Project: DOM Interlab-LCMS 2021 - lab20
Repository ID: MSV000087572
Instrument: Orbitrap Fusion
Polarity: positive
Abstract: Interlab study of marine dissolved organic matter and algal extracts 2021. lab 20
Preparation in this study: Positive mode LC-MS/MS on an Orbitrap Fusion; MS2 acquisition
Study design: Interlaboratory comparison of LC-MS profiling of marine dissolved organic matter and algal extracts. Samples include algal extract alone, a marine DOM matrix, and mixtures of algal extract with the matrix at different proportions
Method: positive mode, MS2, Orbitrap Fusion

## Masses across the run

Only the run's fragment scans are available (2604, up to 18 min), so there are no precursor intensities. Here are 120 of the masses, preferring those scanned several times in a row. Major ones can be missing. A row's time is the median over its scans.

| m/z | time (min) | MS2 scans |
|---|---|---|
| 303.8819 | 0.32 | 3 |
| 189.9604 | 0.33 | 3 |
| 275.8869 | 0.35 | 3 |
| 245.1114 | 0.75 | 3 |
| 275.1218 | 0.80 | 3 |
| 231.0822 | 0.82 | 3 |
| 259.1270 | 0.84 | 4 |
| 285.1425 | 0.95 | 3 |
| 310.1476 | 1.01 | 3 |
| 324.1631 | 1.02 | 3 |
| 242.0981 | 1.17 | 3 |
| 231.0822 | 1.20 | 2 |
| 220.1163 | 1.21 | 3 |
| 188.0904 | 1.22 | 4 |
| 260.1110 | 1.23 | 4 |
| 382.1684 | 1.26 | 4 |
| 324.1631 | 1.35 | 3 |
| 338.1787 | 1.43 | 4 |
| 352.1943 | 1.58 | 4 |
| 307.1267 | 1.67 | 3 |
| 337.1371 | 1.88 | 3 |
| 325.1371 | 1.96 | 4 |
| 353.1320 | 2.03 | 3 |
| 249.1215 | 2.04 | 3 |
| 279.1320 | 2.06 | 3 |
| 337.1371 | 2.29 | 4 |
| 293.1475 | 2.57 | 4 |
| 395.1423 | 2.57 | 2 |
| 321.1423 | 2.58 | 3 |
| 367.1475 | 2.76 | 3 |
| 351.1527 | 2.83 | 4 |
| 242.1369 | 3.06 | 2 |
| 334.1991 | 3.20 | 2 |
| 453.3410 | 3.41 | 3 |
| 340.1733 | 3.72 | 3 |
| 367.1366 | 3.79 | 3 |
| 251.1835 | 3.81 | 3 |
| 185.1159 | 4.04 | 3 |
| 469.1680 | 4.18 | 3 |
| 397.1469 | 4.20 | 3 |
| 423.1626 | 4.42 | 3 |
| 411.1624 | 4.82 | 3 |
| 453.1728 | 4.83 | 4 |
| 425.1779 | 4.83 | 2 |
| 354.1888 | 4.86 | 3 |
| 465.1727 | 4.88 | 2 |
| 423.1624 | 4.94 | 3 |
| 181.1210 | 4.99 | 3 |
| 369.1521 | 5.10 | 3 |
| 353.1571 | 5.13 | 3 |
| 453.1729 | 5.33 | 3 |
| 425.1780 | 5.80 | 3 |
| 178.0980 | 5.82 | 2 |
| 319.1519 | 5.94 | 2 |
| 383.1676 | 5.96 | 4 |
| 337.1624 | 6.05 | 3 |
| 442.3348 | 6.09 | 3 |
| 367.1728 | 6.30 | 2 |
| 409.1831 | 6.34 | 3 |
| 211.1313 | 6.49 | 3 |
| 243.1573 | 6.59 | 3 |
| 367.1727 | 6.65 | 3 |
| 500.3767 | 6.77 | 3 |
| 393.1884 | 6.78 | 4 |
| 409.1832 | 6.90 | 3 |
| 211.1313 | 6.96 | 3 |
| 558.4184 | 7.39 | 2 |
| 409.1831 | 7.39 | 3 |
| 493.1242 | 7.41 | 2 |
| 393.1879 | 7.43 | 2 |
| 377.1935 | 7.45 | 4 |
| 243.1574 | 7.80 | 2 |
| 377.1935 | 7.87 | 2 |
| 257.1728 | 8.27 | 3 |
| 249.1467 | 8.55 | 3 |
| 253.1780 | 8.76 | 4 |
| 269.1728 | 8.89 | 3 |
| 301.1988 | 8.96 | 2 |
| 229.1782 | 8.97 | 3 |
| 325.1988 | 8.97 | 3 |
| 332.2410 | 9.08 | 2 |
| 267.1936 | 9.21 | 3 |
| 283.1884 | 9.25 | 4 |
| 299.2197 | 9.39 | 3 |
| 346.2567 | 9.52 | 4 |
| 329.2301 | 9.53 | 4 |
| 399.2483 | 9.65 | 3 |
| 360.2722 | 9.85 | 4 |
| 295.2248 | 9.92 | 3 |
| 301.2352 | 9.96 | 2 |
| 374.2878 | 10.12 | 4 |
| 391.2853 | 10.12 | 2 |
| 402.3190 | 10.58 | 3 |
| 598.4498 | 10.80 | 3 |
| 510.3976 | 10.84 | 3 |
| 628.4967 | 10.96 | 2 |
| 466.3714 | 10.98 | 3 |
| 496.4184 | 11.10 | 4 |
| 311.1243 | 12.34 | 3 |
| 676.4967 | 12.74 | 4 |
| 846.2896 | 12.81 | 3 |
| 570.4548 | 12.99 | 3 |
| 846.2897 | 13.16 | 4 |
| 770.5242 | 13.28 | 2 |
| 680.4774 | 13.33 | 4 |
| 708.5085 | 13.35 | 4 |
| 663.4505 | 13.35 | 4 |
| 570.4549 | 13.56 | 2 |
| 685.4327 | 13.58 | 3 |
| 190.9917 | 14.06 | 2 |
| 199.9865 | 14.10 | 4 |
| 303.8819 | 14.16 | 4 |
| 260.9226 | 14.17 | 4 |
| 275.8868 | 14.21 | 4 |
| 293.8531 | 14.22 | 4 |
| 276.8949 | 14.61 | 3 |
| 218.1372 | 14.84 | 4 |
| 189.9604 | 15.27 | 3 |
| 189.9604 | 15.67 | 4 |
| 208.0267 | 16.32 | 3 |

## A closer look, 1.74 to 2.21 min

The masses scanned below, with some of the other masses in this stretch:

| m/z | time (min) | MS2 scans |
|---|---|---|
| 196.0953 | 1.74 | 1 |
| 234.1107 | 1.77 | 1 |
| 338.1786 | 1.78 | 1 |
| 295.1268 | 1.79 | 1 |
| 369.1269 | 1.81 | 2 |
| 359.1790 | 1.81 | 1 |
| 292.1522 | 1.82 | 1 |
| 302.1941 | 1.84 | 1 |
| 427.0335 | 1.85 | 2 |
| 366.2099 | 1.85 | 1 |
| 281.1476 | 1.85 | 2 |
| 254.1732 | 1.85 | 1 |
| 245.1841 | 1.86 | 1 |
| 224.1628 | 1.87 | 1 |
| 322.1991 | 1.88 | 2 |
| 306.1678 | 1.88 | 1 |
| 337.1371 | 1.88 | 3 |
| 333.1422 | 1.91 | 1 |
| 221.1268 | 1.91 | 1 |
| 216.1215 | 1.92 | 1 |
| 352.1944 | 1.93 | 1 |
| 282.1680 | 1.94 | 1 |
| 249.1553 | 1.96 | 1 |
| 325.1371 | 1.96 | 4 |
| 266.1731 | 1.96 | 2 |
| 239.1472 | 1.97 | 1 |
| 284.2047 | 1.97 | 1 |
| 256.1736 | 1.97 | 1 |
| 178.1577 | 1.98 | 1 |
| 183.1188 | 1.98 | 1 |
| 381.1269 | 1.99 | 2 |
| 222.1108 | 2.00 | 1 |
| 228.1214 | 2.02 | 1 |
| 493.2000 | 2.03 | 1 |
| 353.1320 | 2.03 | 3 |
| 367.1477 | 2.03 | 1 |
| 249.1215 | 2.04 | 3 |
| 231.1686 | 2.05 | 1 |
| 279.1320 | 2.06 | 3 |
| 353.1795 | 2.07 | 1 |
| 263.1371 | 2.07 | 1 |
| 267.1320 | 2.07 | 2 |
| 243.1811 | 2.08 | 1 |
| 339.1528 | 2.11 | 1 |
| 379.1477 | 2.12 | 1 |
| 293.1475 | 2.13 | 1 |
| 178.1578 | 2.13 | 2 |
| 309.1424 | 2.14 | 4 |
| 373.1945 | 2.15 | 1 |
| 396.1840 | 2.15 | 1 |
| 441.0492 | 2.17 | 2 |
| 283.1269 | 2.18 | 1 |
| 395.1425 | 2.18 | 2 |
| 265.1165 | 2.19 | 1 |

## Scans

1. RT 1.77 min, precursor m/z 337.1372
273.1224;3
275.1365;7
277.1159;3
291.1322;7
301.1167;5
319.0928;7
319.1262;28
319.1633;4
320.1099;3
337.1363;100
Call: Best ion formula, uncertain: C16H21N2O6+. (p = 0.85).
Fragment ions: 275.1365 C15H19N2O3+ (CH2O3 lost); 277.1159 C14H17N2O4+ (C2H4O2 lost); 291.1322 C15H19N2O4+ (CH2O2 lost); 319.1262 C16H19N2O5+ (H2O lost); 320.1099 C16H18NO6+ (NH3 lost); 337.1363 precursor

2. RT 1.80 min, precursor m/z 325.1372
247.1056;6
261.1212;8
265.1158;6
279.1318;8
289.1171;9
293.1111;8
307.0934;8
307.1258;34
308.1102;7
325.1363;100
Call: C15H21N2O6+; most likely C15H20N2O6 as [M+H]+. No structure assigned. (p = 0.78).
Fragment ions: 247.1056 C13H15N2O3+ (C2H6O3 lost); 261.1212 C14H17N2O3+ (CH2O2 + H2O lost); 265.1158 C13H17N2O4+ (C2H4O2 lost); 279.1318 C14H19N2O4+ (CH2O2 lost); 293.1111 C14H17N2O5+ (CH4O lost); 307.1258 C15H19N2O5+ (H2O lost); 308.1102 C15H18NO6+ (NH3 lost); 325.1363 precursor

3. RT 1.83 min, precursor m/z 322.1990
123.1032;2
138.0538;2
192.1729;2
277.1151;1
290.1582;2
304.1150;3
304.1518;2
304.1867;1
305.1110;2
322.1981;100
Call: Best ion formula, uncertain: C18H28NO4+.

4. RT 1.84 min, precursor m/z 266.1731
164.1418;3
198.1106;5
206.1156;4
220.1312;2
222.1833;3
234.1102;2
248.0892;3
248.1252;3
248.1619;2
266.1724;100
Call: Ion formula C15H24NO3+; adduct and structure open. This scan alone may not settle the call. (p = 0.96).
Fragment ions: 164.1418 C11H18N+; 198.1106 C10H16NO3+ (C5H8 lost); 206.1156 C12H16NO2+ (C3H8O lost); 220.1312 C13H18NO2+ (C2H6O lost); 222.1833 C14H24NO+ (CO2 lost); 248.1619 C15H22NO2+ (H2O lost); 266.1724 precursor

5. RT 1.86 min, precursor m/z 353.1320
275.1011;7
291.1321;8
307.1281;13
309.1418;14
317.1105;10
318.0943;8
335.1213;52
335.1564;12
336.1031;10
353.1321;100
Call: Best ion formula, uncertain: C16H21N2O7+. (p = 0.90).
Fragment ions: 275.1011 C14H15N2O4+ (C2H6O3 lost); 291.1321 C15H19N2O4+ (CH2O3 lost); 309.1418 C15H21N2O5+ (CO2 lost); 317.1105 C16H17N2O5+ (2 H2O lost); 318.0943 C16H16NO6+ (H2O + NH3 lost); 335.1213 C16H19N2O6+ (H2O lost); 353.1321 precursor

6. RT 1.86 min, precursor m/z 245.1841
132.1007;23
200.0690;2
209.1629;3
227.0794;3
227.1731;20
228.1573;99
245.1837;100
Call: Best ion formula, uncertain: C12H25N2O3+. This spectrum alone may not be enough to confirm it. (p = 0.76).
Ranked candidates for C12H24N2O3 [M+H]+: 6-(6-aminohexylamino)-6-oxohexanoic acid, NCCCCCCNC(=O)CCCCC(=O)O (in silico) 0.10; something else 0.90
Fragment ions: 132.1007 C6H14NO2+; 227.1731 C12H23N2O2+ (H2O lost); 228.1573 C12H22NO3+ (NH3 lost); 245.1837 precursor

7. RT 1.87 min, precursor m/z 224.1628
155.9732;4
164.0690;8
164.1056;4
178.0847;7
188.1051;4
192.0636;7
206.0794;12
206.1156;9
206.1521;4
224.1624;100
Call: Best ion formula, uncertain: C13H22NO2+. This spectrum alone may not be enough to confirm it.

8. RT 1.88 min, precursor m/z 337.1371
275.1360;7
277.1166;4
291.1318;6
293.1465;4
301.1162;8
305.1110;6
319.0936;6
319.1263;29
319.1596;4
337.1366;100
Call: Best ion formula, uncertain: C16H21N2O6+. (p = 0.85).
Fragment ions: 275.1360 C15H19N2O3+ (CH2O3 lost); 277.1166 C14H17N2O4+ (C2H4O2 lost); 291.1318 C15H19N2O4+ (CH2O2 lost); 293.1465 C15H21N2O4+ (CO2 lost); 301.1162 C16H17N2O4+ (2 H2O lost); 305.1110 C15H17N2O5+ (CH4O lost); 319.1263 C16H19N2O5+ (H2O lost); 337.1366 precursor

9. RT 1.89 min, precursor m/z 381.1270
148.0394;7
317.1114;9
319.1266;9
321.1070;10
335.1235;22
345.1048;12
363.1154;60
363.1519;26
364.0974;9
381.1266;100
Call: Mass differences fit H2O to 363.1154, 2 H2O to 345.1048, CH2O2 + H2O to 317.1114.

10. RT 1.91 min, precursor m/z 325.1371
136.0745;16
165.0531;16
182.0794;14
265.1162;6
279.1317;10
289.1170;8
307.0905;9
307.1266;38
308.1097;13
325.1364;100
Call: C15H21N2O6+; most likely C15H20N2O6 as [M+H]+. No structure assigned. (p = 0.95). Likely class: Carboxylic acids and derivatives.
Fragment ions: 136.0745 C8H10NO+; 165.0531 C9H9O3+; 182.0794 C9H12NO3+; 265.1162 C13H17N2O4+ (C2H4O2 lost); 279.1317 C14H19N2O4+ (CH2O2 lost); 307.1266 C15H19N2O5+ (H2O lost); 308.1097 C15H18NO6+ (NH3 lost); 325.1364 precursor

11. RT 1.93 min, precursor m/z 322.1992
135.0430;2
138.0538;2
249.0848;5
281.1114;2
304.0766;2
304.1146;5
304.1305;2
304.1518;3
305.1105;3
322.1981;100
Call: Best ion formula, uncertain: C18H28NO4+.

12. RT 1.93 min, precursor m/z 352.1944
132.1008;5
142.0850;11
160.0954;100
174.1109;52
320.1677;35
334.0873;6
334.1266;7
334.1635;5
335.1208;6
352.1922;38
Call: C15H30NO8+; most likely C15H29NO8 as [M+H]+. No structure assigned. (p = 0.77).
Ranked candidates for C15H29NO8 [M+H]+: COC1OC(CO)C(OC2OC(CO)C(C)C(O)C2N)C(O)C1C 0.11; something else 0.89
Fragment ions: 132.1008 C6H14NO2+; 142.0850 C7H12NO2+; 160.0954 C7H14NO3+; 174.1109 C8H16NO3+; 320.1677 C14H26NO7+ (CH4O lost); 352.1922 precursor

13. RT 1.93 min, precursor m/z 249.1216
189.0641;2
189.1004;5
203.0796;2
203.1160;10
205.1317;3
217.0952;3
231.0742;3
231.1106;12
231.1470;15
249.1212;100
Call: Ion formula C13H17N2O3+; adduct and structure open. (p = 0.92).
Fragment ions: 189.0641 C10H9N2O2+ (C3H8O lost); 189.1004 C11H13N2O+ (C2H4O2 lost); 203.0796 C11H11N2O2+ (C2H6O lost); 203.1160 C12H15N2O+ (CH2O2 lost); 205.1317 C12H17N2O+ (CO2 lost); 217.0952 C12H13N2O2+ (CH4O lost); 231.1106 C13H15N2O2+ (H2O lost); 249.1212 precursor

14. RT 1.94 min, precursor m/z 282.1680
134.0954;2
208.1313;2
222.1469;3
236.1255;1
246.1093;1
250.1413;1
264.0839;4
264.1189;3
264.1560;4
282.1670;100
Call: C15H24NO4+; most likely C15H23NO4 as [M+H]+. No structure assigned. (p = 0.72).
Fragment ions: 134.0954 C9H12N+; 208.1313 C12H18NO2+ (C3H6O2 lost); 222.1469 C13H20NO2+ (C2H4O2 lost); 236.1255 C13H18NO3+ (C2H6O lost); 250.1413 C14H20NO3+ (CH4O lost); 282.1670 precursor

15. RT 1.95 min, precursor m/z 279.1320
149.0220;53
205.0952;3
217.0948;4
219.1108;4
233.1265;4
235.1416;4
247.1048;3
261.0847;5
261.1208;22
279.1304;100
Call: Ion formula C14H19N2O4+; adduct and structure open. May be an in-source fragment. (p = 0.95).
Fragment ions: 149.0220 C8H5O3+; 205.0952 C11H13N2O2+ (C3H6O2 lost); 217.0948 C12H13N2O2+ (C2H6O2 lost); 219.1108 C12H15N2O2+ (C2H4O2 lost); 233.1265 C13H17N2O2+ (CH2O2 lost); 235.1416 C13H19N2O2+ (CO2 lost); 247.1048 C13H15N2O3+ (CH4O lost); 261.1208 C14H17N2O3+ (H2O lost); 279.1304 precursor

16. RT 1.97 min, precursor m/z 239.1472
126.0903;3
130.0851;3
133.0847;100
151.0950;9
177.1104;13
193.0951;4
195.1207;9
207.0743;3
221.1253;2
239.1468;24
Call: [M+H]+ of C10H22O6: pentaethylene glycol, OCCOCCOCCOCCOCCO. (p = 0.93).
Ranked candidates for C10H22O6 [M+H]+: pentaethylene glycol, OCCOCCOCCOCCOCCO 0.93; something else 0.07
Fragment ions: 133.0847 C6H13O3+; 151.0950 C6H15O4+ (C4H8O2 lost); 177.1104 C8H17O4+ (C2H6O2 lost); 195.1207 C8H19O5+ (C2H4O lost); 239.1468 precursor

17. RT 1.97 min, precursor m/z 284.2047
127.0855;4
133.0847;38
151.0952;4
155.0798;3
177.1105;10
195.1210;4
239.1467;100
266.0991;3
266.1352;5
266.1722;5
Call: Mass differences fit C2H7N to 239.1467.

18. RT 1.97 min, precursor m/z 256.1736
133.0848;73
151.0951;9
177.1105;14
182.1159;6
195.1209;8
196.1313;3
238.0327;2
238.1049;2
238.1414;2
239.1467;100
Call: Elutes with scan 16, and the two masses fit one molecule, C10H22O6, as [M+H]+ there and [M+NH4]+ here. [M+NH4]+ of C10H22O6; best candidate, uncertain: pentaethylene glycol, OCCOCCOCCOCCOCCO. (p = 0.69).
Ranked candidates for C10H22O6 [M+NH4]+: pentaethylene glycol, OCCOCCOCCOCCOCCO 0.69; something else 0.31
Fragment ions: 133.0848 C6H13O3+; 151.0951 C6H15O4+; 177.1105 C8H17O4+; 195.1209 C8H19O5+ (C2H7NO lost); 239.1467 C10H23O6+ (NH3 lost)

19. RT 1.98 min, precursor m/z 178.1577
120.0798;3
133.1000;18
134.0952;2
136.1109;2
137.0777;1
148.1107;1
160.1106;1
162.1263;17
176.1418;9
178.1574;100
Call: C12H20N+; most likely C12H19N as [M+H]+. No structure assigned. (p = 0.98).
Ranked candidates for C12H19N [M+H]+: 2,6-Diisopropylaniline, CC(C)c1cccc(C(C)C)c1N 0.31; something else 0.69
Fragment ions: 120.0798 C8H10N+ (C4H10 lost); 133.1000 C10H13+ (C2H7N lost); 134.0952 C9H12N+ (C3H8 lost); 136.1109 C9H14N+ (C3H6 lost); 148.1107 C10H14N+ (C2H6 lost); 162.1263 C11H16N+ (CH4 lost); 178.1574 precursor

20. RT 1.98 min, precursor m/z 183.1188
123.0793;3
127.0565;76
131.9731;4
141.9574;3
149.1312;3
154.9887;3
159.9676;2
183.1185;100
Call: Best ion formula, uncertain: C11H19S+. (p = 0.85).
Fragment ions: 127.0565 C7H11S+ (C4H8 lost); 149.1312 C11H17+ (H2S lost); 183.1185 precursor

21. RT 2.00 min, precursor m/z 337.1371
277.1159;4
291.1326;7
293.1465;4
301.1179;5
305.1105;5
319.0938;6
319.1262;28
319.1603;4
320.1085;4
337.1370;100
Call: Ion formula C16H21N2O6+; adduct and structure open. (p = 0.99).
Fragment ions: 277.1159 C14H17N2O4+ (C2H4O2 lost); 293.1465 C15H21N2O4+ (CO2 lost); 305.1105 C15H17N2O5+ (CH4O lost); 319.1262 C16H19N2O5+ (H2O lost); 337.1370 precursor

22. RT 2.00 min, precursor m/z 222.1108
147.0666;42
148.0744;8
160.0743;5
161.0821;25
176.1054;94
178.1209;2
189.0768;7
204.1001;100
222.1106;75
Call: Ion formula C12H16NO3+; adduct and structure open. (p = 1.00).
Fragment ions: 147.0666 C9H9NO+•; 148.0744 C9H10NO+ (C3H6O2 lost); 160.0743 C10H10NO+ (C2H6O2 lost); 161.0821 C10H11NO+•; 176.1054 C11H14NO+ (CH2O2 lost); 204.1001 C12H14NO2+ (H2O lost); 222.1106 precursor

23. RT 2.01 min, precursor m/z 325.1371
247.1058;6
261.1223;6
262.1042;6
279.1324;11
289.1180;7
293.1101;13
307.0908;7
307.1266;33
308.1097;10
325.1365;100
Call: C15H21N2O6+; most likely C15H20N2O6 as [M+H]+. No structure assigned. This scan alone may not settle the call. (p = 0.90).
Fragment ions: 247.1058 C13H15N2O3+ (C2H6O3 lost); 262.1042 C14H16NO4+ (CH5NO2 lost); 279.1324 C14H19N2O4+ (CH2O2 lost); 293.1101 C14H17N2O5+ (CH4O lost); 307.1266 C15H19N2O5+ (H2O lost); 308.1097 C15H18NO6+ (NH3 lost); 325.1365 precursor

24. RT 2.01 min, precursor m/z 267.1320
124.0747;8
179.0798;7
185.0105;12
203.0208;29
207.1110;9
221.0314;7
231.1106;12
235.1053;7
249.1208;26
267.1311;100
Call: C13H19N2O4+; most likely C13H18N2O4 as [M+H]+. No structure assigned. (p = 0.85).
Fragment ions: 124.0747 C7H10NO+; 179.0798 C9H11N2O2+ (C4H8O2 lost); 207.1110 C11H15N2O2+ (C2H4O2 lost); 231.1106 C13H15N2O2+ (2 H2O lost); 235.1053 C12H15N2O3+ (CH4O lost); 249.1208 C13H17N2O3+ (H2O lost); 267.1311 precursor

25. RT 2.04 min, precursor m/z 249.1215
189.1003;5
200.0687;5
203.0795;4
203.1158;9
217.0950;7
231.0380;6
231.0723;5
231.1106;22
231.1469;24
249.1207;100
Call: Ion formula C13H17N2O3+; adduct and structure open. (p = 0.92).
Fragment ions: 189.1003 C11H13N2O+ (C2H4O2 lost); 200.0687 C12H10NO2+; 203.0795 C11H11N2O2+ (C2H6O lost); 203.1158 C12H15N2O+ (CH2O2 lost); 217.0950 C12H13N2O2+ (CH4O lost); 231.1106 C13H15N2O2+ (H2O lost); 249.1207 precursor

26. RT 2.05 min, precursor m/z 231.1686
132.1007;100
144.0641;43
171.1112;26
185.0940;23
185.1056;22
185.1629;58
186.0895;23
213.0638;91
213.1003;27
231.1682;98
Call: Best ion formula, uncertain: C11H23N2O3+.

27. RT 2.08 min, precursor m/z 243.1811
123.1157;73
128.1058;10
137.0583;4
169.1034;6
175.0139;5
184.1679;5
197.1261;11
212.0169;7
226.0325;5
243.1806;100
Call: Small ions: 128.1058 C7H14NO+, 123.1157 C9H15+.

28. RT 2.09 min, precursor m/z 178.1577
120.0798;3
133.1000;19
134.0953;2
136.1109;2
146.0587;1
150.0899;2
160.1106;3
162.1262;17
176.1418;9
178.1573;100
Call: C12H20N+; most likely C12H19N as [M+H]+. No structure assigned. (p = 0.98). Likely class: Benzene and substituted derivatives.
Ranked candidates for C12H19N [M+H]+: 2,6-Diisopropylaniline, CC(C)c1cccc(C(C)C)c1N 0.31; something else 0.69
Fragment ions: 120.0798 C8H10N+ (C4H10 lost); 133.1000 C10H13+ (C2H7N lost); 134.0953 C9H12N+ (C3H8 lost); 136.1109 C9H14N+ (C3H6 lost); 162.1262 C11H16N+ (CH4 lost); 178.1573 precursor

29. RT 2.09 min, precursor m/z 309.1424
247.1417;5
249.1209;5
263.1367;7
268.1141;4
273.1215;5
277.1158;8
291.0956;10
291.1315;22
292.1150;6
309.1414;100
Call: Ion formula C15H21N2O5+; adduct and structure open. (p = 1.00).
Fragment ions: 247.1417 C14H19N2O2+ (CH2O3 lost); 249.1209 C13H17N2O3+ (C2H4O2 lost); 263.1367 C14H19N2O3+ (CH2O2 lost); 273.1215 C15H17N2O3+ (2 H2O lost); 277.1158 C14H17N2O4+ (CH4O lost); 291.1315 C15H19N2O4+ (H2O lost); 292.1150 C15H18NO5+ (NH3 lost); 309.1414 precursor

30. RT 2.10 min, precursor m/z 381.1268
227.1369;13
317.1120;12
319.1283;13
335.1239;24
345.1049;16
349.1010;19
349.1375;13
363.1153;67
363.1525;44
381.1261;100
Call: Mass differences fit H2O to 363.1153, CH4O to 349.1010, 2 H2O to 345.1049.

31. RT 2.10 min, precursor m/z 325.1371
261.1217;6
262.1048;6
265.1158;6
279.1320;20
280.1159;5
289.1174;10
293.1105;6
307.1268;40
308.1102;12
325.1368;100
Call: Ion formula C15H21N2O6+; adduct and structure open. (p = 0.99).
Fragment ions: 261.1217 C14H17N2O3+ (CH2O2 + H2O lost); 262.1048 C14H16NO4+ (CH5NO2 lost); 265.1158 C13H17N2O4+ (C2H4O2 lost); 279.1320 C14H19N2O4+ (CH2O2 lost); 280.1159 C14H18NO5+ (CH3NO lost); 293.1105 C14H17N2O5+ (CH4O lost); 307.1268 C15H19N2O5+ (H2O lost); 308.1102 C15H18NO6+ (NH3 lost); 325.1368 precursor

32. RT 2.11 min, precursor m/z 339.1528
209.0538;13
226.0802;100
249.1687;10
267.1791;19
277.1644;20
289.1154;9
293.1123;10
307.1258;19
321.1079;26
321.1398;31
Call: Mass differences fit CH4O to 307.1258.

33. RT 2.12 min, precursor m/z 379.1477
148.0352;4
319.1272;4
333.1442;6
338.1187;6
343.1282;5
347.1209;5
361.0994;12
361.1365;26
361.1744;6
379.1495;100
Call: Mass differences fit H2O to 361.1365, CH4O to 347.1209, C2H4O2 to 319.1272.

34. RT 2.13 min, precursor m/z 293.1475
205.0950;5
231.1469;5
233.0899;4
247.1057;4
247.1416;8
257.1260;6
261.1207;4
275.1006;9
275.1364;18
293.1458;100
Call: Ion formula C15H21N2O4+; adduct and structure open. (p = 1.00).
Fragment ions: 205.0950 C11H13N2O2+ (C4H8O2 lost); 231.1469 C14H19N2O+ (CH2O3 lost); 233.0899 C12H13N2O3+ (C3H8O lost); 247.1057 C13H15N2O3+ (C2H6O lost); 247.1416 C14H19N2O2+ (CH2O2 lost); 257.1260 C15H17N2O2+ (2 H2O lost); 261.1207 C14H17N2O3+ (CH4O lost); 275.1364 C15H19N2O3+ (H2O lost); 293.1458 precursor

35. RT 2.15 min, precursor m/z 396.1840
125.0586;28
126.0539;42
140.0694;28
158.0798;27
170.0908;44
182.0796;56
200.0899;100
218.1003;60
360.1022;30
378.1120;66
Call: C16H30NO10+; most likely C16H29NO10 as [M+H]+. No structure assigned. (p = 0.83).
Fragment ions: 125.0586 C7H9O2+; 126.0539 C6H8NO2+; 140.0694 C7H10NO2+; 158.0798 C7H12NO3+; 182.0796 C9H12NO3+; 200.0899 C9H14NO4+; 218.1003 C9H16NO5+

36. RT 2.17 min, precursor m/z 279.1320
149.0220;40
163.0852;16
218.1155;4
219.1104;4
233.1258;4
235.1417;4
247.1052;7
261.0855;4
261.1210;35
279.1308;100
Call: Ion formula C14H19N2O4+; adduct and structure open. (p = 0.95).
Fragment ions: 149.0220 C8H5O3+; 163.0852 C9H11N2O+; 218.1155 C13H16NO2+ (CH3NO2 lost); 219.1104 C12H15N2O2+ (C2H4O2 lost); 233.1258 C13H17N2O2+ (CH2O2 lost); 235.1417 C13H19N2O2+ (CO2 lost); 247.1052 C13H15N2O3+ (CH4O lost); 261.1210 C14H17N2O3+ (H2O lost); 279.1308 precursor

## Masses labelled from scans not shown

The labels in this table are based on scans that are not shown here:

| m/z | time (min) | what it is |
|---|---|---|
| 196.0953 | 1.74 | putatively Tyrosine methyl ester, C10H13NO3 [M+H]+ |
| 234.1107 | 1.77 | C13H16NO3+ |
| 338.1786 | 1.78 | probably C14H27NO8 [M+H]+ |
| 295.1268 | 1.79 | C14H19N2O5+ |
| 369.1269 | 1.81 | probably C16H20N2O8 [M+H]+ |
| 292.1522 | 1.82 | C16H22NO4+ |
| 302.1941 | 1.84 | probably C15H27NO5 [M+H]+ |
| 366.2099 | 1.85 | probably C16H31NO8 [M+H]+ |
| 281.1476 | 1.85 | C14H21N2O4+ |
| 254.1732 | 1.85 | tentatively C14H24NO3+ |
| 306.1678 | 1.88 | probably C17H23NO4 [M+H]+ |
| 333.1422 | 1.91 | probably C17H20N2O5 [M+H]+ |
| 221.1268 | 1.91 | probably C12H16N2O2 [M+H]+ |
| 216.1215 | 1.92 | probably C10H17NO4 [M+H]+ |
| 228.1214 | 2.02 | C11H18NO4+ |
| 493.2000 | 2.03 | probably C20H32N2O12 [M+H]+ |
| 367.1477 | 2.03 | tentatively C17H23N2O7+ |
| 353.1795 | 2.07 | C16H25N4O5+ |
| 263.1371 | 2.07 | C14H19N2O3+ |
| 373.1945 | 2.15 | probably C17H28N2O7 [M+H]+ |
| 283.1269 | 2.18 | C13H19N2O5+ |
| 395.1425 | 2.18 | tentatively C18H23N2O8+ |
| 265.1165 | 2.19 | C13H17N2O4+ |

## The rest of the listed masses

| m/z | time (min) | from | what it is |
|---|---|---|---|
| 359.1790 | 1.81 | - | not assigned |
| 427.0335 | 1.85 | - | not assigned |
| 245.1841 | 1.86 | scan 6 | tentatively C12H25N2O3+ |
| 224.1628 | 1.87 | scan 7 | tentatively C13H22NO2+ |
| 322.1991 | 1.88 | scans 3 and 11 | tentatively C18H28NO4+ |
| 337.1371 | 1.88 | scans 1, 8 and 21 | tentatively C16H21N2O6+ |
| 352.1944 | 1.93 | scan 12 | probably C15H29NO8 [M+H]+ |
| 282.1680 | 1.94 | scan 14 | probably C15H23NO4 [M+H]+ |
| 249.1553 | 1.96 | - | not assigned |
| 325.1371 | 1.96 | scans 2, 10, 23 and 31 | probably C15H20N2O6 [M+H]+ |
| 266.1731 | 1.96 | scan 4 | probably C15H24NO3+ |
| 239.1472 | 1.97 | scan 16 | pentaethylene glycol, C10H22O6 [M+H]+, usually a lab contaminant |
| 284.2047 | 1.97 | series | likely an ethoxylated polymer, one of a series 44.026 Da apart in neutral mass |
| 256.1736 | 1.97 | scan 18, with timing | probably [M+NH4]+ of the molecule that gives 239.1472 (pentaethylene glycol), usually a lab contaminant |
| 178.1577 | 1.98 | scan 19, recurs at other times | probably C12H19N [M+H]+ (perhaps background, or a peak's tail) |
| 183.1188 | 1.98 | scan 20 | tentatively C11H19S+ |
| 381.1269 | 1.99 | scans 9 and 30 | not assigned |
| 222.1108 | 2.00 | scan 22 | C12H16NO3+ |
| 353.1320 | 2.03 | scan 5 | tentatively C16H21N2O7+ |
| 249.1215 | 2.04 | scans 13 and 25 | C13H17N2O3+ |
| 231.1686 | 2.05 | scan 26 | tentatively C11H23N2O3+ |
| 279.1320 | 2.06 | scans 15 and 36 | C14H19N2O4+ |
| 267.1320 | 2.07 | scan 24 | probably C13H18N2O4 [M+H]+ |
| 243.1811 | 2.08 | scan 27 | not assigned |
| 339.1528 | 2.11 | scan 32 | not assigned |
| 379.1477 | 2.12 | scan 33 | not assigned |
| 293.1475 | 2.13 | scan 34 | C15H21N2O4+ |
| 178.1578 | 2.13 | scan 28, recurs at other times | probably C12H19N [M+H]+ (perhaps background, or a peak's tail) |
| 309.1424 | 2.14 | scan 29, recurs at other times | C15H21N2O5+ (perhaps background, or a peak's tail) |
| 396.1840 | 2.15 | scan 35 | probably C16H29NO10 [M+H]+ |
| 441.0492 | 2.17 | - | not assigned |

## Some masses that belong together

- At 1.97 min, 2 masses probably come from one molecule, pentaethylene glycol (C10H22O6), usually a lab contaminant: 239.1472 [M+H]+ and 256.1736 [M+NH4]+.